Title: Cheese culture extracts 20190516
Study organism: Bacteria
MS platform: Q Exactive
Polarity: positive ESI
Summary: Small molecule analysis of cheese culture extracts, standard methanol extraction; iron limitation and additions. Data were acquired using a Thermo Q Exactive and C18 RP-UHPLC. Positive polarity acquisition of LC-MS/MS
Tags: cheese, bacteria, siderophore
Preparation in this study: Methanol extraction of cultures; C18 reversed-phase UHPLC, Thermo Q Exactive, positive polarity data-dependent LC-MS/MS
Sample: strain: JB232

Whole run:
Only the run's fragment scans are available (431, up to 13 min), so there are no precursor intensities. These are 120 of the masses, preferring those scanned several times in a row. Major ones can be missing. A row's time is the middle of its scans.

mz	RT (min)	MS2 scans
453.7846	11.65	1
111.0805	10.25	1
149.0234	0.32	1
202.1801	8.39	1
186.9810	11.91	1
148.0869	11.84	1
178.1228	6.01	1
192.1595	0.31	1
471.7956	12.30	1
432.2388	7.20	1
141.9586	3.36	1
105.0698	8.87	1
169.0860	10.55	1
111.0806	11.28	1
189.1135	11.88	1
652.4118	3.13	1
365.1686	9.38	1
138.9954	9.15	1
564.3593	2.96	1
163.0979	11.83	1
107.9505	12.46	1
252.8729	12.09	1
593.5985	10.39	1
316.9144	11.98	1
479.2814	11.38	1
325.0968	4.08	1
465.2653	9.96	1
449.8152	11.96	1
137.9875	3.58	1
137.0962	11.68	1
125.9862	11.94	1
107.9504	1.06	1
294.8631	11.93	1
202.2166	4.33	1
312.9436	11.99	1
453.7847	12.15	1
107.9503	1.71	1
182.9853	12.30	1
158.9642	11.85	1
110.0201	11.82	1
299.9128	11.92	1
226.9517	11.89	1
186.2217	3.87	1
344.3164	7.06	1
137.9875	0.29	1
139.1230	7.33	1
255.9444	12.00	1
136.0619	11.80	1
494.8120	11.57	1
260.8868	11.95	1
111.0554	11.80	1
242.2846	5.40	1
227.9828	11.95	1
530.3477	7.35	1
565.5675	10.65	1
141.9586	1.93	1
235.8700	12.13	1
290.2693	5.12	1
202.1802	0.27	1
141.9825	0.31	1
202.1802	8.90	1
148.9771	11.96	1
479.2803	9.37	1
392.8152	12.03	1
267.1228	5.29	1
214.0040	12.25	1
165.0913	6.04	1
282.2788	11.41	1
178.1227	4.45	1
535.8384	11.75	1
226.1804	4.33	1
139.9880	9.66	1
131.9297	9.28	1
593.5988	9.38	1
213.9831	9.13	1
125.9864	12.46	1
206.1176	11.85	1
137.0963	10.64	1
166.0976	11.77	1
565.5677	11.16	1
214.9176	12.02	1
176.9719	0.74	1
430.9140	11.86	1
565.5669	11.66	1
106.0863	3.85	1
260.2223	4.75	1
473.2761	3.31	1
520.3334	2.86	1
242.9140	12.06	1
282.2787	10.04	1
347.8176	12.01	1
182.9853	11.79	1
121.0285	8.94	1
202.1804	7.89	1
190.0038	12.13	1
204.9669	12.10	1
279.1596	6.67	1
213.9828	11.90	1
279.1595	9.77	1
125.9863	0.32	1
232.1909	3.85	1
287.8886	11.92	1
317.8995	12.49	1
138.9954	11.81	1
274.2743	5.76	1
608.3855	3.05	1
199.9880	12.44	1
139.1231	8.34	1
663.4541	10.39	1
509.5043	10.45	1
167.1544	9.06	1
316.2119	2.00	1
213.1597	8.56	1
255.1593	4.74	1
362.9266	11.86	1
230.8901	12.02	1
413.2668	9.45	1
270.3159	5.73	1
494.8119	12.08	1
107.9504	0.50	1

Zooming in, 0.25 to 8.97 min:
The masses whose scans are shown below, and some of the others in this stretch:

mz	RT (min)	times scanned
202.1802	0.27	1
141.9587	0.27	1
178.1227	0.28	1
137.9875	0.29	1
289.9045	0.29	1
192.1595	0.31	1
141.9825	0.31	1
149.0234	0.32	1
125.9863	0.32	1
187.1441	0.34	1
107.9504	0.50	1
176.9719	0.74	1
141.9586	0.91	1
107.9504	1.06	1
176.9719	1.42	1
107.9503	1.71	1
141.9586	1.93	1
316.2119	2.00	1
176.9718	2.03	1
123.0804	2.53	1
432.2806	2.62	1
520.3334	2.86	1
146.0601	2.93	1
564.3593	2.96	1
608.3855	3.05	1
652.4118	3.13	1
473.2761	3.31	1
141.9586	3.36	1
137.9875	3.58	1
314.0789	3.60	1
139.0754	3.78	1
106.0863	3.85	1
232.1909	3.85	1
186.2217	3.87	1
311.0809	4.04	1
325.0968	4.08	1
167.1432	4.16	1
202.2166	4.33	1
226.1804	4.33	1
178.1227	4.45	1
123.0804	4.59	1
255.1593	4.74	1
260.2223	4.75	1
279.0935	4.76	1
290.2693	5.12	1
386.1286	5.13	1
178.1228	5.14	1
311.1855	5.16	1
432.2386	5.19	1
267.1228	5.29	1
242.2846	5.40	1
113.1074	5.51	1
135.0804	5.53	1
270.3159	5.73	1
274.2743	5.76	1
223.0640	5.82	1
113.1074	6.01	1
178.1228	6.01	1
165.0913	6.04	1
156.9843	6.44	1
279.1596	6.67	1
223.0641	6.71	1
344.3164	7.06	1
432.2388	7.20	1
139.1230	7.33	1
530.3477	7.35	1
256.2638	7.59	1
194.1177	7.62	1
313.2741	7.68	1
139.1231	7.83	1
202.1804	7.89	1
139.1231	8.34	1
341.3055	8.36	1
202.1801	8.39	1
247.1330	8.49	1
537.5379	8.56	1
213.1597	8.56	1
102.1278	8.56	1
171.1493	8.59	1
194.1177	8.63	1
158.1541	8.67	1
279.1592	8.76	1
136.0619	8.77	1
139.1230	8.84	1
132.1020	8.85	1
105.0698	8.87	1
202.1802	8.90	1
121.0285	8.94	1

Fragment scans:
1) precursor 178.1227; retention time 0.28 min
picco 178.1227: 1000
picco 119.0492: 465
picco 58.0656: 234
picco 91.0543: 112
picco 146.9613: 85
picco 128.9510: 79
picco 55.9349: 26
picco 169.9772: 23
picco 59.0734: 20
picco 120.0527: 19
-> The ion is C11H16NO+. Estimated probability 1.00.
Peaks:
  58.0656 C3H8N+
  91.0543 C7H7+ (loss of C4H9NO)
  119.0492 C8H7O+ (loss of C3H9N)
  178.1227 C11H16NO+ precursor
Ranked candidates for C11H16NO [M]+:
  (2-formylphenyl)methyl-trimethylazanium, C[N+](C)(C)Cc1ccccc1C=O (0.24)
  trimethyl(phenacyl)azanium, C[N+](C)(C)CC(=O)c1ccccc1 (0.14)
  (3-formylphenyl)methyl-trimethylazanium, C[N+](C)(C)Cc1cccc(C=O)c1 (0.10)
  (4-formylphenyl)methyl-trimethylazanium, C[N+](C)(C)Cc1ccc(C=O)cc1 (0.06)
  not listed (0.46)

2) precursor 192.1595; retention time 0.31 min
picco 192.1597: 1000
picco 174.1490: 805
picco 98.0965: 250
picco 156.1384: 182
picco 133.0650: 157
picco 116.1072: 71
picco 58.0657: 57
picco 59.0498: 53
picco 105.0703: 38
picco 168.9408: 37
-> Neutral formula C9H21NO3 ([M+H]+); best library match Triisopropanolamine, SMILES CC(O)CN(CC(C)O)CC(C)O.
Peaks:
  59.0498 C3H7O+
  98.0965 C6H12N+
  116.1072 C6H14NO+ (loss of C3H8O2)
  156.1384 C9H18NO+ (loss of 2 H2O)
  174.1490 C9H20NO2+ (loss of H2O)
  192.1597 C9H22NO3+ precursor

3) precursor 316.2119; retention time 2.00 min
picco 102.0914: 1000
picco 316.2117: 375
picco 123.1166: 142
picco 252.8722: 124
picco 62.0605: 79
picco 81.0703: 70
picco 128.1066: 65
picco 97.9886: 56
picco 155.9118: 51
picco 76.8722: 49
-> Ion C16H30NO5+, likely [M+H]+ of C16H29NO5; structure open. Estimated probability 0.85.
Peaks:
  62.0605 C2H8NO+
  81.0703 C6H9+
  102.0914 C5H12NO+
  123.1166 C9H15+
  128.1066 C7H14NO+
  316.2117 C16H30NO5+ precursor

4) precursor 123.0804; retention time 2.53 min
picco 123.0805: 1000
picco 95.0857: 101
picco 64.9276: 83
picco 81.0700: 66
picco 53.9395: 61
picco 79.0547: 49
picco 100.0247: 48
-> The ion is C8H11O+. Estimated probability 0.99.
Peaks:
  79.0547 C6H7+ (loss of C2H4O)
  81.0700 C6H9+ (loss of C2H2O)
  95.0857 C7H11+ (loss of CO)
  123.0805 C8H11O+ precursor
Ranked candidates for C8H10O [M+H]+:
  4-methylbicyclo[2.2.1]hept-5-en-2-one, CC12C=CC(C1)C(=O)C2 (0.09)
  2-cyclohex-3-en-1-ylideneacetaldehyde, O=CC=C1CC=CCC1 (0.04)
  not listed (0.87)

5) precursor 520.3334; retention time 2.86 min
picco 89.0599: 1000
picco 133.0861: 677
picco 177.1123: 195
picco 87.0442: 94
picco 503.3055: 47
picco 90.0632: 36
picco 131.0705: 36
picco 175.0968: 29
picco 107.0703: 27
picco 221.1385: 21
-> Neutral formula C22H46O12 ([M+NH4]+); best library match undecaethylene glycol, SMILES OCCOCCOCCOCCOCCOCCOCCOCCOCCOCCOCCO.
Peaks:
  87.0442 C4H7O2+
  89.0599 C4H9O2+
  131.0705 C6H11O3+
  133.0861 C6H13O3+
  175.0968 C8H15O4+
  177.1123 C8H17O4+
  221.1385 C10H21O5+
  503.3055 C22H47O12+ (loss of NH3)

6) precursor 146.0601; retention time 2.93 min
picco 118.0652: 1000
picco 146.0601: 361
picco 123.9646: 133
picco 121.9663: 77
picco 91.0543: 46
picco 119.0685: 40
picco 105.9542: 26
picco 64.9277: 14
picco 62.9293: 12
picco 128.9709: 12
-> The ion is C9H8NO+. This scan alone may not settle the call. Estimated probability 0.98.
Peaks:
  91.0543 C7H7+ (loss of C2HNO)
  118.0652 C8H8N+ (loss of CO)
  146.0601 C9H8NO+ precursor

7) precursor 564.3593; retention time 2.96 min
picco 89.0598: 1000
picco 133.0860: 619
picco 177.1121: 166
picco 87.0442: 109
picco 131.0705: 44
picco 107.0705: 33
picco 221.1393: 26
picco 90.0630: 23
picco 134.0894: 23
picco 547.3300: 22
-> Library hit: dodecaethylene glycol; C24H50O13; [M+NH4]+; OCCOCCOCCOCCOCCOCCOCCOCCOCCOCCOCCOCCO.
Peaks:
  87.0442 C4H7O2+
  89.0598 C4H9O2+
  131.0705 C6H11O3+
  133.0860 C6H13O3+
  177.1121 C8H17O4+
  221.1393 C10H21O5+

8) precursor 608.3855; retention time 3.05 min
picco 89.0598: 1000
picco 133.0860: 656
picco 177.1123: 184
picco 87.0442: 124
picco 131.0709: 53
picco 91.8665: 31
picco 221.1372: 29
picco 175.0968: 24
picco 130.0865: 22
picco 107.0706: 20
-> Tentative: HO-PEG13-OH (C26H54O14, [M+NH4]+), OCCOCCOCCOCCOCCOCCOCCOCCOCCOCCOCCOCCOCCO, or a close isomer.
Peaks:
  87.0442 C4H7O2+
  89.0598 C4H9O2+
  133.0860 C6H13O3+
  177.1123 C8H17O4+

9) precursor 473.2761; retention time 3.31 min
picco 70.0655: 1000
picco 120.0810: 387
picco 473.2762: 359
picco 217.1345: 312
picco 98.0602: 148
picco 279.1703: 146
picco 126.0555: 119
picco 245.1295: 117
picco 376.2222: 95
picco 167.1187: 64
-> Ion C25H37N4O5+, likely [M+H]+ of C25H36N4O5; structure open. Estimated probability 0.99. Class: Polypeptides.
Peaks:
  70.0655 C4H8N+
  98.0602 C5H8NO+
  120.0810 C8H10N+
  126.0555 C6H8NO2+
  167.1187 C9H15N2O+
  217.1345 C13H17N2O+
  245.1295 C14H17N2O2+
  279.1703 C15H23N2O3+
  376.2222 C20H30N3O4+ (loss of C5H7NO)
  473.2762 C25H37N4O5+ precursor
Ranked candidates for C25H36N4O5 [M+H]+:
  CC(C)CC(NC(=O)C(Cc1ccccc1)NC(=O)C1CCCN1C(=O)C1CCCN1)C(=O)O (in silico) (0.16)
  CCC(C)C(NC(=O)C(Cc1ccccc1)NC(=O)C1CCCN1C(=O)C1CCCN1)C(=O)O (in silico) (0.07)
  not listed (0.77)

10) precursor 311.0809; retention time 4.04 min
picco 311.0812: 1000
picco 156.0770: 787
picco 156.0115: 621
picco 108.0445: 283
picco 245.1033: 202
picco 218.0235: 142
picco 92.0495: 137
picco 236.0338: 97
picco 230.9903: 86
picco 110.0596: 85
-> Level 2: Sulfadimethoxine | C12H14N4O4S | [M+H]+ | COc1cc(NS(=O)(=O)c2ccc(N)cc2)nc(OC)n1 The isomer Sulfadoxine (COc1ncnc(NS(=O)(=O)c2ccc(N)cc2)c1OC) fits about as well.
Peaks:
  92.0495 C6H6N+
  108.0445 C6H6NO+
  110.0596 C6H8NO+
  156.0115 C6H6NO2S+
  156.0770 C6H10N3O2+
  218.0235 C6H8N3O4S+ (loss of C6H7N)
  245.1033 C12H13N4O2+ (loss of H2O2S)
  311.0812 C12H15N4O4S+ precursor

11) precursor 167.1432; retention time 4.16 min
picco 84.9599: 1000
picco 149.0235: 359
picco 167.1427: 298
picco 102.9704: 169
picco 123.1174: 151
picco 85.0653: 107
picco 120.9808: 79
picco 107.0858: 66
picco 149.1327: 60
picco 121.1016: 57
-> The ion is C11H19O+. This scan alone may not settle the call. Some main peaks are unassigned, so the spectrum may be mixed.

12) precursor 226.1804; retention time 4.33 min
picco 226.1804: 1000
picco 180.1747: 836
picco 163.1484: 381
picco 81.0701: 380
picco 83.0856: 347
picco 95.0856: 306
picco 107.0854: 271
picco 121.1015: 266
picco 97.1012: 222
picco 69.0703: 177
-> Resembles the [M+H-H2O]+ spectrum of FA 13:1;O2 (m/z 227.1642); the precursor differs by +HN -O. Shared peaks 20, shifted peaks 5. Ion formula C13H24NO2+. Probably O replaced by NH (such as acid to amide); the site is not known. The link is tentative.
Peaks:
  69.0703 C5H9+
  81.0701 C6H9+
  83.0856 C6H11+
  95.0856 C7H11+
  97.1012 C7H13+
  107.0854 C8H11+
  121.1015 C9H13+
  163.1484 C12H19+ (loss of CH5NO2)
  180.1747 C12H22N+ (loss of CH2O2)
  226.1804 C13H24NO2+ precursor

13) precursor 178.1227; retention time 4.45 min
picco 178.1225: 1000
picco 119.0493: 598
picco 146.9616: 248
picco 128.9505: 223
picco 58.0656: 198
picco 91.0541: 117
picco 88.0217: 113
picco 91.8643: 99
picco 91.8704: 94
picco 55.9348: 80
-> The ion is C11H16NO+. Estimated probability 1.00.
Peaks:
  58.0656 C3H8N+
  91.0541 C7H7+ (loss of C4H9NO)
  119.0493 C8H7O+ (loss of C3H9N)
  178.1225 C11H16NO+ precursor

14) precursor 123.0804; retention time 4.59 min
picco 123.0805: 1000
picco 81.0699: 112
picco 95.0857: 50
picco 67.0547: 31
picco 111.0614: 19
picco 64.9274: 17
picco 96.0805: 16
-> Ion C8H11O+, likely [M+H]+ of C8H10O; structure open. Estimated probability 0.95.
Peaks:
  67.0547 C5H7+ (loss of C3H4O)
  81.0699 C6H9+ (loss of C2H2O)
  95.0857 C7H11+ (loss of CO)
  123.0805 C8H11O+ precursor

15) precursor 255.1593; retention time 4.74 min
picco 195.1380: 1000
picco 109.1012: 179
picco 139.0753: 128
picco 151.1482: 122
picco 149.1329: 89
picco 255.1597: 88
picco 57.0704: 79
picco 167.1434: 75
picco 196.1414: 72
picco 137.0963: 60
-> Ion C14H23O4+, likely [M+H]+ of C14H22O4; structure open. Estimated probability 0.90.
Peaks:
  57.0704 C4H9+
  109.1012 C8H13+
  137.0963 C9H13O+
  139.0753 C8H11O2+
  149.1329 C11H17+
  151.1482 C11H19+
  167.1434 C11H19O+ (loss of C3H4O3)
  195.1380 C12H19O2+ (loss of C2H4O2)
  255.1597 C14H23O4+ precursor

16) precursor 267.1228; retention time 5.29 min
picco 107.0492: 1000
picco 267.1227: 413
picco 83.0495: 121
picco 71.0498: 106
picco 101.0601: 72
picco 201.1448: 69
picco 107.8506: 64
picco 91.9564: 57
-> The ion is C14H19O5+. Estimated probability 0.99.
Peaks:
  71.0498 C4H7O+
  83.0495 C5H7O+
  101.0601 C5H9O2+
  107.0492 C7H7O+
  267.1227 C14H19O5+ precursor

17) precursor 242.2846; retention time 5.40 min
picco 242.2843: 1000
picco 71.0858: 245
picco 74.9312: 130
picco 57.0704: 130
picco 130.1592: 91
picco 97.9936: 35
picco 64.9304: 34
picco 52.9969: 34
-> The ion is C16H36N+. Estimated probability 1.00.
Peaks:
  57.0704 C4H9+
  71.0858 C5H11+
  130.1592 C8H20N+
  242.2843 C16H36N+ precursor

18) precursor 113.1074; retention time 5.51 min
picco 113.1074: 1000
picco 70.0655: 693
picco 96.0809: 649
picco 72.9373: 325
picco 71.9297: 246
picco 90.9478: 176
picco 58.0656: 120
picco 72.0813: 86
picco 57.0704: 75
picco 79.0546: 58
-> Ion C6H13N2+, likely [M+H]+ of C6H12N2; structure open. Estimated probability 0.91.
Peaks:
  57.0704 C4H9+ (loss of C2H4N2)
  58.0656 C3H8N+ (loss of C3H5N)
  70.0655 C4H8N+ (loss of C2H5N)
  72.0813 C4H10N+ (loss of C2H3N)
  96.0809 C6H10N+ (loss of NH3)
  113.1074 C6H13N2+ precursor

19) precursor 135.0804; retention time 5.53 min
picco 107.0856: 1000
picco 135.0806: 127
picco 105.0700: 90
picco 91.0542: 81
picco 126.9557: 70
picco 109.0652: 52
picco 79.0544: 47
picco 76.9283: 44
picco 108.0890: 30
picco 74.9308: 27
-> The ion is C9H11O+. Estimated probability 1.00. Class: Benzene and substituted derivatives.
Peaks:
  79.0544 C6H7+ (loss of C3H4O)
  91.0542 C7H7+ (loss of C2H4O)
  105.0700 C8H9+ (loss of CH2O)
  107.0856 C8H11+ (loss of CO)
  109.0652 C7H9O+ (loss of C2H2)
  135.0806 C9H11O+ precursor

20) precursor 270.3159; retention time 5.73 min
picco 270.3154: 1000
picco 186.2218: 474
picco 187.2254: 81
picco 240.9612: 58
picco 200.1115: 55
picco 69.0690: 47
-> The ion is C18H40N+. Estimated probability 0.98.
Peaks:
  69.0690 C5H9+
  186.2218 C12H28N+ (loss of C6H12)
  270.3154 C18H40N+ precursor

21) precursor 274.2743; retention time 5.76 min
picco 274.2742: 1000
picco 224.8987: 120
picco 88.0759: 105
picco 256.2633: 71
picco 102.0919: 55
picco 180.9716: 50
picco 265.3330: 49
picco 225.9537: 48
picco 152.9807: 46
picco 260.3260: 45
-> The ion is C16H36NO2+.

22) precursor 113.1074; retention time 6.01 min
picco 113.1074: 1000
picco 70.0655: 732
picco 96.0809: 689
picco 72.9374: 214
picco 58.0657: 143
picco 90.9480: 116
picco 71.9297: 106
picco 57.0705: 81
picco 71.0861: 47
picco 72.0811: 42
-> Ion C6H13N2+, likely [M+H]+ of C6H12N2; structure open. Estimated probability 0.93.
Peaks:
  57.0705 C4H9+ (loss of C2H4N2)
  58.0657 C3H8N+ (loss of C3H5N)
  70.0655 C4H8N+ (loss of C2H5N)
  71.0861 C5H11+ (loss of CH2N2)
  72.0811 C4H10N+ (loss of C2H3N)
  96.0809 C6H10N+ (loss of NH3)
  113.1074 C6H13N2+ precursor

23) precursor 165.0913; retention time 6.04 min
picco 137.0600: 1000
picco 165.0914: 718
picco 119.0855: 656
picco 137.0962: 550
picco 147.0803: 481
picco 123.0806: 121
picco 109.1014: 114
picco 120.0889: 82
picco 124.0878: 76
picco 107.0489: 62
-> The ion is C10H13O2+. Estimated probability 1.00.
Peaks:
  107.0489 C7H7O+ (loss of C3H6O)
  109.1014 C8H13+ (loss of C2O2)
  119.0855 C9H11+ (loss of CH2O2)
  123.0806 C8H11O+ (loss of C2H2O)
  137.0600 C8H9O2+ (loss of C2H4)
  137.0962 C9H13O+ (loss of CO)
  147.0803 C10H11O+ (loss of H2O)
  165.0914 C10H13O2+ precursor

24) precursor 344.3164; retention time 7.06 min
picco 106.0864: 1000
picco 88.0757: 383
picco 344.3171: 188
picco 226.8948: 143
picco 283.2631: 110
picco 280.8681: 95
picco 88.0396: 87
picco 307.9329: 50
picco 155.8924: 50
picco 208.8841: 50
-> [M+H]+ of C20H41NO3; probably N,N-bis(2-hydroxyethyl)hexadecanamide, CCCCCCCCCCCCCCCC(=O)N(CCO)CCO or a near isomer. Estimated probability 0.75. Class: Fatty Acyls.
Peaks:
  88.0396 C3H6NO2+
  88.0757 C4H10NO+
  106.0864 C4H12NO2+
  283.2631 C18H35O2+ (loss of C2H7NO)
  344.3171 C20H42NO3+ precursor

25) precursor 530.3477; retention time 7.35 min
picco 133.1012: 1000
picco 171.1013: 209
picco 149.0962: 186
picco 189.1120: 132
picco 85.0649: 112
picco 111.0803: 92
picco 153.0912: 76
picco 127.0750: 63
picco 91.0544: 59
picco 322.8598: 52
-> Ion C31H48NO6+, likely [M+NH4]+ of C31H44O6; structure open. Estimated probability 0.88. Class: Benzene and substituted derivatives.
Peaks:
  85.0649 C5H9O+
  91.0544 C7H7+
  111.0803 C7H11O+
  127.0750 C7H11O2+
  133.1012 C10H13+
  149.0962 C10H13O+
  153.0912 C9H13O2+
  171.1013 C9H15O3+
  189.1120 C9H17O4+

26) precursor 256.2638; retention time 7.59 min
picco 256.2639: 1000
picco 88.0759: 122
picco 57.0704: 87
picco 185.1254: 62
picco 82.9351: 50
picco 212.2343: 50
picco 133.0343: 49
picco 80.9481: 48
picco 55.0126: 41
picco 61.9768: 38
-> Ion C16H34NO+, likely [M+H]+ of C16H33NO; structure open.

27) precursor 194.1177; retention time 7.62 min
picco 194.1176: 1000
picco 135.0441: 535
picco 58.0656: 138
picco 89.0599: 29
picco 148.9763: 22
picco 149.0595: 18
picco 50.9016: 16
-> The ion is C11H16NO2+. Estimated probability 0.99.
Peaks:
  58.0656 C3H8N+
  135.0441 C8H7O2+ (loss of C3H9N)
  194.1176 C11H16NO2+ precursor
Ranked candidates for C11H16NO2 [M]+:
  (4-carboxyphenyl)methyl-trimethylazanium, C[N+](C)(C)Cc1ccc(C(=O)O)cc1 (0.15)
  C[N+](C)(C)CC(=O)c1ccc(O)cc1 (in silico) (0.07)
  not listed (0.78)

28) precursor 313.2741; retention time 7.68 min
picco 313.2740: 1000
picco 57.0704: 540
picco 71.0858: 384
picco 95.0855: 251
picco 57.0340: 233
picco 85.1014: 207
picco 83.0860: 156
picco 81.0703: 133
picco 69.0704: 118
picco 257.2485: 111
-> The ion is C19H37O3+. Estimated probability 1.00.
Peaks:
  57.0340 C3H5O+
  57.0704 C4H9+
  69.0704 C5H9+
  71.0858 C5H11+
  81.0703 C6H9+
  83.0860 C6H11+
  85.1014 C6H13+
  95.0855 C7H11+
  257.2485 C16H33O2+ (loss of C3H4O)
  313.2740 C19H37O3+ precursor

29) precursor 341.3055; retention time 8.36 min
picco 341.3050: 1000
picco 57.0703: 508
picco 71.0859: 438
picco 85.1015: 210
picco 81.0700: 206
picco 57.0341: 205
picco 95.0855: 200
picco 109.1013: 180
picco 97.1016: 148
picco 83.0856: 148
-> The ion is C21H41O3+. Estimated probability 1.00.
Peaks:
  57.0341 C3H5O+
  57.0703 C4H9+
  71.0859 C5H11+
  81.0700 C6H9+
  83.0856 C6H11+
  85.1015 C6H13+
  95.0855 C7H11+
  97.1016 C7H13+
  109.1013 C8H13+
  341.3050 C21H41O3+ precursor

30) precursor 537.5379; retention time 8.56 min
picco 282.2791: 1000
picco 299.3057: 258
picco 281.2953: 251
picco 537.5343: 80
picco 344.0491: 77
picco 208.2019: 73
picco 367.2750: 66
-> [M+H]+ of C34H68N2O2; a weak lead is N-[2-(hexadecanoylamino)ethyl]hexadecanamide, CCCCCCCCCCCCCCCC(=O)NCCNC(=O)CCCCCCCCCCCCCCC or something close to it. Estimated probability 0.51.
Peaks:
  281.2953 C18H37N2+
  282.2791 C18H36NO+
  299.3057 C18H39N2O+
  537.5343 C34H69N2O2+ precursor
Ranked candidates for C34H68N2O2 [M+H]+:
  N-[2-(hexadecanoylamino)ethyl]hexadecanamide, CCCCCCCCCCCCCCCC(=O)NCCNC(=O)CCCCCCCCCCCCCCC (0.42)
  2-hexyl-N-[2-(2-hexyldecanoylamino)ethyl]decanamide, CCCCCCCCC(CCCCCC)C(=O)NCCNC(=O)C(CCCCCC)CCCCCCCC (0.04)
  not listed (0.54)

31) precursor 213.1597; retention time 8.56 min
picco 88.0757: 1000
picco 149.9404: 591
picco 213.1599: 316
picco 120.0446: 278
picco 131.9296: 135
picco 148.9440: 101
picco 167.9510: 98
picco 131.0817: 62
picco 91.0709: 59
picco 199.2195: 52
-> [M+H]+ of C11H20N2O2; a weak lead is N-cyclohexylmorpholine-4-carboxamide, O=C(NC1CCCCC1)N1CCOCC1 or something close to it.

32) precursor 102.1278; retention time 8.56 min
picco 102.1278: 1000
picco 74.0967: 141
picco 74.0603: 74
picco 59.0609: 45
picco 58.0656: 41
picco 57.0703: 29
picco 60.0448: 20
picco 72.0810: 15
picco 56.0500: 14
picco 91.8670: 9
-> Likely Triethylamine, CCN(CC)CC (C6H15N, [M+H]+). Estimated probability 0.72.
Peaks:
  57.0703 C4H9+ (loss of C2H7N)
  58.0656 C3H8N+ (loss of C3H8)
  72.0810 C4H10N+ (loss of C2H6)
  74.0967 C4H12N+ (loss of C2H4)
  102.1278 C6H16N+ precursor
Ranked candidates for C6H15N [M+H]+:
  Triethylamine, CCN(CC)CC (0.72)
  not listed (0.28)

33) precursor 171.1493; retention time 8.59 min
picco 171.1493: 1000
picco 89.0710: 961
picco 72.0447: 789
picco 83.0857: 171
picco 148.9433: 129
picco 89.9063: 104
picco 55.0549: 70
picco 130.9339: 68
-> Ion C9H19N2O+, likely [M+H]+ of C9H18N2O; structure open. Estimated probability 0.89.
Peaks:
  55.0549 C4H7+
  72.0447 C3H6NO+ (loss of C6H13N)
  83.0857 C6H11+ (loss of C3H8N2O)
  89.0710 C3H9N2O+ (loss of C6H10)
  171.1493 C9H19N2O+ precursor
Ranked candidates for C9H18N2O [M+H]+:
  3-Cyclohexyl-1,1-dimethylurea, CN(C)C(=O)NC1CCCCC1 (0.14)
  not listed (0.86)

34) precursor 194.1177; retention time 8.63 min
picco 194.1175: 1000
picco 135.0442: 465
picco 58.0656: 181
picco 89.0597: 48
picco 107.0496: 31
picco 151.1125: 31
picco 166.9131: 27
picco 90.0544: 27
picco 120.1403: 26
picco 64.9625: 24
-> Ion C11H16NO2+, likely [M]+ of C11H16NO2; structure open. Estimated probability 0.86.
Peaks:
  58.0656 C3H8N+
  90.0544 C3H8NO2+
  107.0496 C7H7O+ (loss of C4H9NO)
  135.0442 C8H7O2+ (loss of C3H9N)
  151.1125 C10H15O+ (loss of HNCO)
  194.1175 C11H16NO2+ precursor
Ranked candidates for C11H16NO2 [M]+:
  (4-carboxyphenyl)methyl-trimethylazanium, C[N+](C)(C)Cc1ccc(C(=O)O)cc1 (0.54)
  (3-carboxyphenyl)methyl-trimethylazanium, C[N+](C)(C)Cc1cccc(C(=O)O)c1 (0.06)
  not listed (0.40)

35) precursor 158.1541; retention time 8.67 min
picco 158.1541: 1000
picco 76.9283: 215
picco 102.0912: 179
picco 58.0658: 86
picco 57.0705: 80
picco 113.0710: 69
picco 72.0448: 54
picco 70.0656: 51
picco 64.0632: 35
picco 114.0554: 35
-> Ion C9H20NO+, likely [M+H]+ of C9H19NO; structure open. Estimated probability 0.87.
Peaks:
  57.0705 C4H9+
  58.0658 C3H8N+
  70.0656 C4H8N+ (loss of C5H12O)
  72.0448 C3H6NO+ (loss of C6H14)
  102.0912 C5H12NO+ (loss of C4H8)
  158.1541 C9H20NO+ precursor

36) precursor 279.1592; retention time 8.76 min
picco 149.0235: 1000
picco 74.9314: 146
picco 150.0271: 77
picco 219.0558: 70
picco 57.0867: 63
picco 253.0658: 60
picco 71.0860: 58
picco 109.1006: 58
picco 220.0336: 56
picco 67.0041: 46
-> [M+H]+ of C16H22O4; a weak lead is Dibutyl phthalate, CCCCOC(=O)c1ccccc1C(=O)OCCCC or something close to it. Estimated probability 0.56.
Peaks:
  71.0860 C5H11+
  109.1006 C8H13+
  149.0235 C8H5O3+
Ranked candidates for C16H22O4 [M+H]+:
  Dibutyl phthalate, CCCCOC(=O)c1ccccc1C(=O)OCCCC (0.35)
  Diisobutyl phthalate, CC(C)COC(=O)c1ccccc1C(=O)OCC(C)C (0.05)
  Octyl hydrogen phthalate, CCCCCCCCOC(=O)c1ccccc1C(=O)O (0.05)
  not listed (0.55)

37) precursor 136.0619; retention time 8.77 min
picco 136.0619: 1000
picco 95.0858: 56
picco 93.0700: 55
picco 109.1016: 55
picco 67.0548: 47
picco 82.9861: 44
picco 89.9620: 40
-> Ion formula probably C5H6N5+.

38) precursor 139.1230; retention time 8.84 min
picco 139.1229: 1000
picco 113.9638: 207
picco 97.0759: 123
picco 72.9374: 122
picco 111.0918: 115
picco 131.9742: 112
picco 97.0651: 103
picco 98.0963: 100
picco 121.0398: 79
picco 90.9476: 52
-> The ion is C8H15N2+. This scan alone may not settle the call.

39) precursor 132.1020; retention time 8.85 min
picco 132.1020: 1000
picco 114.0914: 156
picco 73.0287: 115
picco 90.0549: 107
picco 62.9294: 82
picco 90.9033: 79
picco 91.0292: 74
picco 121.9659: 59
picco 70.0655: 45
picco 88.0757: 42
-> Ion C6H14NO2+, likely [M+H]+ of C6H13NO2; structure open. Estimated probability 0.80.
Peaks:
  70.0655 C4H8N+ (loss of C2H6O2)
  73.0287 C3H5O2+ (loss of C3H9N)
  88.0757 C4H10NO+ (loss of C2H4O)
  90.0549 C3H8NO2+ (loss of C3H6)
  114.0914 C6H12NO+ (loss of H2O)
  132.1020 C6H14NO2+ precursor

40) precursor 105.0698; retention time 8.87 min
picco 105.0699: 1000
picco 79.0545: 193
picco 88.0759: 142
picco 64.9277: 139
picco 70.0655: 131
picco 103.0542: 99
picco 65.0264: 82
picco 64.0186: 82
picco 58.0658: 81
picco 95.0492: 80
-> Not annotated.

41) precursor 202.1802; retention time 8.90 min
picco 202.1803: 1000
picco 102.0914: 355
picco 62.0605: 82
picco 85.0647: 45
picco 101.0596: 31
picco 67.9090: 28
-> Tentatively 4-Hydroxy-1-(2-hydroxyethyl)-2,2,6,6-tetramethylpiperidine, CC1(C)CC(O)CC(C)(C)N1CCO (C11H23NO2, [M+H]+). Estimated probability 0.64.
Peaks:
  62.0605 C2H8NO+
  85.0647 C5H9O+
  101.0596 C5H9O2+
  102.0914 C5H12NO+
  202.1803 C11H24NO2+ precursor
Ranked candidates for C11H23NO2 [M+H]+:
  4-Hydroxy-1-(2-hydroxyethyl)-2,2,6,6-tetramethylpiperidine, CC1(C)CC(O)CC(C)(C)N1CCO (0.64)
  not listed (0.36)

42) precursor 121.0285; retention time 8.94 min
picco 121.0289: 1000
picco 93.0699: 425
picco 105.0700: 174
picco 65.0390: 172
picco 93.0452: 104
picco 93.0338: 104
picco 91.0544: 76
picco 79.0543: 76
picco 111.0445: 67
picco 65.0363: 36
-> The ion is C7H5O2+.

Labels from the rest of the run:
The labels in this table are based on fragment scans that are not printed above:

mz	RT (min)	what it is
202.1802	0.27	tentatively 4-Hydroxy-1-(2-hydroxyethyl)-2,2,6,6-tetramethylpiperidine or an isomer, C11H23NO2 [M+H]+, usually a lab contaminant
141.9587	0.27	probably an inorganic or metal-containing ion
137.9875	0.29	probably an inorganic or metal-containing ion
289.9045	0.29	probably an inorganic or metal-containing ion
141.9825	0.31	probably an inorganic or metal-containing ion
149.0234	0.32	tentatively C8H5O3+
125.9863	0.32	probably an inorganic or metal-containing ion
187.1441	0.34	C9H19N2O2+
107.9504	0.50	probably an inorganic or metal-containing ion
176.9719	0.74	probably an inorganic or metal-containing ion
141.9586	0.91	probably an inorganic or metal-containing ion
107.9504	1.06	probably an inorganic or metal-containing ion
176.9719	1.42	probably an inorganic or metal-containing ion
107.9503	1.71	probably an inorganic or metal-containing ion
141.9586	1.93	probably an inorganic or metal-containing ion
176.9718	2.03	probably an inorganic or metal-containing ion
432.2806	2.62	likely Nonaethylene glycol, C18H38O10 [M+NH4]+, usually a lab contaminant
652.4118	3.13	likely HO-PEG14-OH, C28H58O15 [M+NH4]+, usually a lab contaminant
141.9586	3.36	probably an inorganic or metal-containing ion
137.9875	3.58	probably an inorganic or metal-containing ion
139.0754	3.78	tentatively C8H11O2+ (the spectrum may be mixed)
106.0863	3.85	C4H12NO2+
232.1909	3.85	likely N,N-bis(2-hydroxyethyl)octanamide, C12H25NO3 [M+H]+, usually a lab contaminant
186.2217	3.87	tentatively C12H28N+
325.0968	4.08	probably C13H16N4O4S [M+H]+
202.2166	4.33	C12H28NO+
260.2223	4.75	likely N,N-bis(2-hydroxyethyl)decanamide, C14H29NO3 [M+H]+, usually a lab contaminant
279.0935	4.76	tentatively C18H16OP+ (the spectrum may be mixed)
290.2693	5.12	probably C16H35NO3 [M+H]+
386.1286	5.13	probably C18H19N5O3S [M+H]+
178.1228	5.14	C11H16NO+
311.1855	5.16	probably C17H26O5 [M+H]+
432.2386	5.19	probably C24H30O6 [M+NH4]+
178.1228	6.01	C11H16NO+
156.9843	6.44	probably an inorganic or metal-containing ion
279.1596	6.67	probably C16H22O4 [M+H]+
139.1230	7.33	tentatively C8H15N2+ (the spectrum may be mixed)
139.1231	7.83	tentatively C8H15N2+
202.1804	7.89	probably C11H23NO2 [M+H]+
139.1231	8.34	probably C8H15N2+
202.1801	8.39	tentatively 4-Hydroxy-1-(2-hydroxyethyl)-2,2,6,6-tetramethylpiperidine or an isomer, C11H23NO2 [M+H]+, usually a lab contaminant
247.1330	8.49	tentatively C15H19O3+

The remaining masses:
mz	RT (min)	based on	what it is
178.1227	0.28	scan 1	C11H16NO+
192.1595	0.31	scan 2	putatively Triisopropanolamine, C9H21NO3 [M+H]+, usually a lab contaminant
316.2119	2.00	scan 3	probably C16H29NO5 [M+H]+
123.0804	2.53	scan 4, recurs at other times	C8H11O+ (perhaps background, or a peak's tail)
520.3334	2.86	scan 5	putatively undecaethylene glycol, C22H46O12 [M+NH4]+, usually a lab contaminant
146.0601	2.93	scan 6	probably C9H8NO+
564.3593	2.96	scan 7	putatively dodecaethylene glycol, C24H50O13 [M+NH4]+, usually a lab contaminant
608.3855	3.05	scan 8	tentatively HO-PEG13-OH or an isomer, C26H54O14 [M+NH4]+, usually a lab contaminant
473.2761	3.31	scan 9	probably C25H36N4O5 [M+H]+
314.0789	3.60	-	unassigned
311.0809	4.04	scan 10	putatively Sulfadimethoxine or an isomer, C12H14N4O4S [M+H]+, often an added standard
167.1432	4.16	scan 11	probably C11H19O+ (the spectrum may be mixed)
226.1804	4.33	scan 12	C13H24NO2+
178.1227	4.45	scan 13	C11H16NO+
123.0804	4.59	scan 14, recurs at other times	probably C8H10O [M+H]+ (perhaps background, or a peak's tail)
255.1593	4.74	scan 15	probably C14H22O4 [M+H]+
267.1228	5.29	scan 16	C14H19O5+
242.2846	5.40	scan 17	C16H36N+
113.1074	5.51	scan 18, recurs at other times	probably C6H12N2 [M+H]+ (perhaps background, or a peak's tail)
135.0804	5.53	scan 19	C9H11O+
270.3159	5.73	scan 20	C18H40N+
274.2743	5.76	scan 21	probably C16H36NO2+
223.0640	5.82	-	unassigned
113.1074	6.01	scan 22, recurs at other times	probably C6H12N2 [M+H]+ (perhaps background, or a peak's tail)
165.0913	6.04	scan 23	C10H13O2+
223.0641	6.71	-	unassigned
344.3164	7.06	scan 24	likely N,N-bis(2-hydroxyethyl)hexadecanamide or an isomer, C20H41NO3 [M+H]+, usually a lab contaminant
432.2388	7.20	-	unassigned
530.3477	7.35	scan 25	probably C31H44O6 [M+NH4]+
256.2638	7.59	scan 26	probably C16H33NO [M+H]+
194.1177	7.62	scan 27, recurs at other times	C11H16NO2+ (perhaps background, or a peak's tail)
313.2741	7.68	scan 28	C19H37O3+
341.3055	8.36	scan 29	C21H41O3+
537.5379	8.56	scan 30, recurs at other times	tentatively N-[2-(hexadecanoylamino)ethyl]hexadecanamide or an isomer, C34H68N2O2 [M+H]+, usually a lab contaminant (perhaps background, or a peak's tail)
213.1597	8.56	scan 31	tentatively N-cyclohexylmorpholine-4-carboxamide or an isomer, C11H20N2O2 [M+H]+, usually a lab contaminant
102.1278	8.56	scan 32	likely Triethylamine, C6H15N [M+H]+, usually a lab contaminant
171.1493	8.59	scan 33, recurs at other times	probably C9H18N2O [M+H]+ (perhaps background, or a peak's tail)
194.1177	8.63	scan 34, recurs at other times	probably C11H16NO2 [M]+ (perhaps background, or a peak's tail)
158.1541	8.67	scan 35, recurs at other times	probably C9H19NO [M+H]+ (perhaps background, or a peak's tail)
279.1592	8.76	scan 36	tentatively Dibutyl phthalate or an isomer, C16H22O4 [M+H]+, usually a lab contaminant
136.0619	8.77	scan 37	tentatively C5H6N5+
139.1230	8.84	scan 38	probably C8H15N2+
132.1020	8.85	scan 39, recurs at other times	probably C6H13NO2 [M+H]+ (perhaps background, or a peak's tail)
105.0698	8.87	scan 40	unassigned
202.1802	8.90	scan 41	tentatively 4-Hydroxy-1-(2-hydroxyethyl)-2,2,6,6-tetramethylpiperidine, C11H23NO2 [M+H]+, usually a lab contaminant
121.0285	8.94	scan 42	probably C7H5O2+